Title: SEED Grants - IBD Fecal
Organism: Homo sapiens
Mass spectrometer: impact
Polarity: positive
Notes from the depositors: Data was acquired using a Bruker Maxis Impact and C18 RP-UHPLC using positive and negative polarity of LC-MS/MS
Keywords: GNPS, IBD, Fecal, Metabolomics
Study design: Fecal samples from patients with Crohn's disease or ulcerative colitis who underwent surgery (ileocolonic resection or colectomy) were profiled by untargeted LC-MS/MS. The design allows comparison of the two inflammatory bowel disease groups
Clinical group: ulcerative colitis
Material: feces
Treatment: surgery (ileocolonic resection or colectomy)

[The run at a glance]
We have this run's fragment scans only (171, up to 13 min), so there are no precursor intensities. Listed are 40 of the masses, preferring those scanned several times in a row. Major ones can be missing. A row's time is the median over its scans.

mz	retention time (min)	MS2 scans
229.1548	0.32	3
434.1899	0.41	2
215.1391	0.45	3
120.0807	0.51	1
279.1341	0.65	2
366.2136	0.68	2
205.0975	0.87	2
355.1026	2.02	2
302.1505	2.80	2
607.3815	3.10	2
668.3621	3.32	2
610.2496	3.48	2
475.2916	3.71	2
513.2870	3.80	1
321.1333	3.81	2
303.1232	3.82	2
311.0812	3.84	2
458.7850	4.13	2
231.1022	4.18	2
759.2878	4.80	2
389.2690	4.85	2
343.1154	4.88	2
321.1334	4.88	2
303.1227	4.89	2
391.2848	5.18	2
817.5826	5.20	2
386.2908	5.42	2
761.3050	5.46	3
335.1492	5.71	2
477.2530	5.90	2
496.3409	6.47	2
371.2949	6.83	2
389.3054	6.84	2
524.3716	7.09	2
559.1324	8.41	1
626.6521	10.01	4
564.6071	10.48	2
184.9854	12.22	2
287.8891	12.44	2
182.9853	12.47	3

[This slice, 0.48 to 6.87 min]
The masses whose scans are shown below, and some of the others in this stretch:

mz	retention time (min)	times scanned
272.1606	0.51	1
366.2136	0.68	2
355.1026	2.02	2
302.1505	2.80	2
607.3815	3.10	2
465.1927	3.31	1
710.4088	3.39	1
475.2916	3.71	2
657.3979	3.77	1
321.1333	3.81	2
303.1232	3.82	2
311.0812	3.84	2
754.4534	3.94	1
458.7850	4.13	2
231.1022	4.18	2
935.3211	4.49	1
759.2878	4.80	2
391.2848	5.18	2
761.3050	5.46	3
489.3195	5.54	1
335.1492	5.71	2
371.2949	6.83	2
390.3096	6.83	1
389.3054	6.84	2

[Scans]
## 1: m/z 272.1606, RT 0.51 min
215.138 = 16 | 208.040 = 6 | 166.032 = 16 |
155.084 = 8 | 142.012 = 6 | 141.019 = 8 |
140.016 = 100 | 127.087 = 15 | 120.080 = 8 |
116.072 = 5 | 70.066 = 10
Tentative composition C12H22N3O4+. The call may need more than this one scan. Much of the strong signal is not assigned to this ion.

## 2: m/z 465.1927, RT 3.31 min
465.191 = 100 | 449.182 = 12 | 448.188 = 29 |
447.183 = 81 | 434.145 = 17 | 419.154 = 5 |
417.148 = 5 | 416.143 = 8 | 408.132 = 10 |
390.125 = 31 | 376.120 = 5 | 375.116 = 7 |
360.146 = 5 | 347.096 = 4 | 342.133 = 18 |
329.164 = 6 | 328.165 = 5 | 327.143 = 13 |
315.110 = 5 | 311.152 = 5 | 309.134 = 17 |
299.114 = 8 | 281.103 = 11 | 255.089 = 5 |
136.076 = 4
Tentative composition C20H29N6O5S+.

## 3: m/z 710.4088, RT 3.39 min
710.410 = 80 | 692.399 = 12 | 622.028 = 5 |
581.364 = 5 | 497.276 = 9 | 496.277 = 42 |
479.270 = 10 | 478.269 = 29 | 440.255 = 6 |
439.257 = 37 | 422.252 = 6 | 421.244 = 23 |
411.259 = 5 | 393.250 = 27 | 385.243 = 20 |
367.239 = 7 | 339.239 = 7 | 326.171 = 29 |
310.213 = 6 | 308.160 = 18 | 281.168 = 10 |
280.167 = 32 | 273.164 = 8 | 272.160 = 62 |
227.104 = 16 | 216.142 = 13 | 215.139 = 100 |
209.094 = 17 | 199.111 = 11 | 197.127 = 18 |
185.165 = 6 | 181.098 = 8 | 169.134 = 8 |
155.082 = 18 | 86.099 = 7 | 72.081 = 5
[M+H]+ of C33H55N7O10; a weak lead is CC(C)CC(NC(=O)C(NC(=O)C1CCCN1C(=O)C(N)CCC(=O)O)C(C)C)C(=O)NCC(=O)N1CCCC1C(=O)NC(C(=O)O)C(C)C or something close to it. (p = 0.66).
Peak assignments: 710.410 precursor; 692.399 C33H54N7O9+ loss of H2O; 581.364 C28H49N6O7+; 440.255 C25H34N3O4+; 421.244 C21H33N4O5+; 393.250 C20H33N4O4+; 385.243 C17H37O9+; 339.239 C17H31N4O3+; 326.171 C15H24N3O5+; 310.213 C16H28N3O3+; 308.160 C15H22N3O4+; 280.167 C16H24O4+•; 272.160 C12H22N3O4+; 227.104 C11H11N6+; 215.139 C10H19N2O3+; 199.111 C14H15O+; 197.127 C8H15N5O+•; 185.165 C10H21N2O+; 169.134 C9H17N2O+; 155.082 C7H11N2O2+; 72.081 C4H10N+

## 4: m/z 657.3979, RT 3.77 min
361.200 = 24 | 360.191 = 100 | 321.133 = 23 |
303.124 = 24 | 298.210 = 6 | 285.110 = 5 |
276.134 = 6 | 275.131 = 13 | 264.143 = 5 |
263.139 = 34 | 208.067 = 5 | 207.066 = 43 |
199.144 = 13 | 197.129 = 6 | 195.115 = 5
[M+H]+ of C34H52N6O7; a weak lead is CC(C)C(N)C(=O)NC(C(=O)NC(C(=O)N1CCCC1C(=O)N1CCCC1C(=O)NC(Cc1ccccc1)C(=O)O)C(C)C)C(C)C or something close to it. (p = 0.68). Likely class: Polypeptides.
Peak assignments: 361.200 C19H27N3O4+•; 360.191 C19H26N3O4+; 321.133 C17H21O6+; 303.124 C18H15N4O+; 285.110 C13H13N6O2+; 263.139 C14H19N2O3+; 199.144 C10H19N2O2+; 197.129 C10H17N2O2+

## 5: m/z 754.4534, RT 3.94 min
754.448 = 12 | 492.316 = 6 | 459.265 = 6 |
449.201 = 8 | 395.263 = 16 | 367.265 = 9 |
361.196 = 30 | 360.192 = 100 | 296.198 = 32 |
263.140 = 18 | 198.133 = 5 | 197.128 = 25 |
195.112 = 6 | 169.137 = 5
Ion C39H60N7O8+, likely [M+H]+ of C39H59N7O8; structure open. (p = 0.87).
Candidates for C39H59N7O8 [M+H]+, with the chance of each: CC(C)C(N)C(=O)N1CCCC1C(=O)NC(C(=O)NC(C(=O)N1CCCC1C(=O)N1CCCC1C(=O)NC(Cc1ccccc1)C(=O)O)C(C)C)C(C)C (in silico): 12%; none of these: 88%
Peak assignments: 754.448 precursor; 459.265 C29H35N2O3+; 395.263 C19H39O8+; 367.265 C14H35N6O5+; 296.198 C17H28O4+•; 197.128 C10H17N2O2+; 195.112 C10H15N2O2+

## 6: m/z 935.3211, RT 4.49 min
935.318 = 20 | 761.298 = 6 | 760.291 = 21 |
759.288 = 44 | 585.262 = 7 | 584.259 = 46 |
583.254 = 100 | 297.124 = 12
Tentative composition C45H51N4O18+. (p = 0.54).
Peak assignments: 935.318 precursor; 297.124 C17H17N2O3+

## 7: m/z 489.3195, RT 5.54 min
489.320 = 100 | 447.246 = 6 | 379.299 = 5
Composition C27H46NaO6+; not identified further. Another ion of the same compound would help confirm this.

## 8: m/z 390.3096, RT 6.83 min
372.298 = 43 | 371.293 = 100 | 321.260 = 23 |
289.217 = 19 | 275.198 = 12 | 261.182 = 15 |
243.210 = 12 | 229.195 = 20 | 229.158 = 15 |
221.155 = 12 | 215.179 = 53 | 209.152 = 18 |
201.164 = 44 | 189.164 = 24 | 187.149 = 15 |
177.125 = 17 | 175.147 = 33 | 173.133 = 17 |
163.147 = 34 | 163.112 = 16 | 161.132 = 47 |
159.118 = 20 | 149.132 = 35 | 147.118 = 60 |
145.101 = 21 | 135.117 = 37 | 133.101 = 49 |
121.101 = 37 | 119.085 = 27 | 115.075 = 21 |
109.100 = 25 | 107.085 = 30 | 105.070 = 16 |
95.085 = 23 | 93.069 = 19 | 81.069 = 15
Tentative composition C25H41O3+. The selected precursor is its M+1 isotope peak. (p = 0.85)

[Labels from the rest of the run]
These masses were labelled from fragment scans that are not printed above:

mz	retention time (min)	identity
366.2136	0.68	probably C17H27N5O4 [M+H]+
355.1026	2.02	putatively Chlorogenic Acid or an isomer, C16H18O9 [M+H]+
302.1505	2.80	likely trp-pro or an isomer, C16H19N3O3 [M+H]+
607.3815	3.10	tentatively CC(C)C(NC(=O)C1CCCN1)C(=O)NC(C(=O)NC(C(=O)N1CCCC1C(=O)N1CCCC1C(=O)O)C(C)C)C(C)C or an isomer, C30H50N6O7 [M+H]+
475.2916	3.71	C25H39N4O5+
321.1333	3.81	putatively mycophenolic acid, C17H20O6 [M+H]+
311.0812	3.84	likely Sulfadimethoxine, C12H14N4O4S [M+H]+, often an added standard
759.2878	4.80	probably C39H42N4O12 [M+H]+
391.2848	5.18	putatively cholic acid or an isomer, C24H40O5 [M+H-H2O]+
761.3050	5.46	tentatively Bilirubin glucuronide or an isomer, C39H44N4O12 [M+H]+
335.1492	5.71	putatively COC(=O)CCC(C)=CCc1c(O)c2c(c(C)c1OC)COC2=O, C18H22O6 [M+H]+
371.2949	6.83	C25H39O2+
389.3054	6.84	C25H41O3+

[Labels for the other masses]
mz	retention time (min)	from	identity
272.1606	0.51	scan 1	tentatively C12H22N3O4+ (the spectrum may be mixed)
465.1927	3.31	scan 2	tentatively C20H29N6O5S+
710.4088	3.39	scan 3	tentatively CC(C)CC(NC(=O)C(NC(=O)C1CCCN1C(=O)C(N)CCC(=O)O)C(C)C)C(=O)NCC(=O)N1CCCC1C(=O)NC(C(=O)O)C(C)C or an isomer, C33H55N7O10 [M+H]+
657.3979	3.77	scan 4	tentatively CC(C)C(N)C(=O)NC(C(=O)NC(C(=O)N1CCCC1C(=O)N1CCCC1C(=O)NC(Cc1ccccc1)C(=O)O)C(C)C)C(C)C or an isomer, C34H52N6O7 [M+H]+
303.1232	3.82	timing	probably [M+H-H2O]+ of the molecule that gives 321.1333 (putatively mycophenolic acid)
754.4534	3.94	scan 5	probably C39H59N7O8 [M+H]+
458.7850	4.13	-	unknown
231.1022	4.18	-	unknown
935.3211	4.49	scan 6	tentatively C45H51N4O18+
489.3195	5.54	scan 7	probably C27H46NaO6+
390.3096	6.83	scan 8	perhaps an isotope peak of C25H41O3+

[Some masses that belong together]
- At 3.81 min, 2 masses probably come from one molecule, putatively mycophenolic acid (C17H20O6): 321.1333 [M+H]+ and 303.1232 [M+H-H2O]+.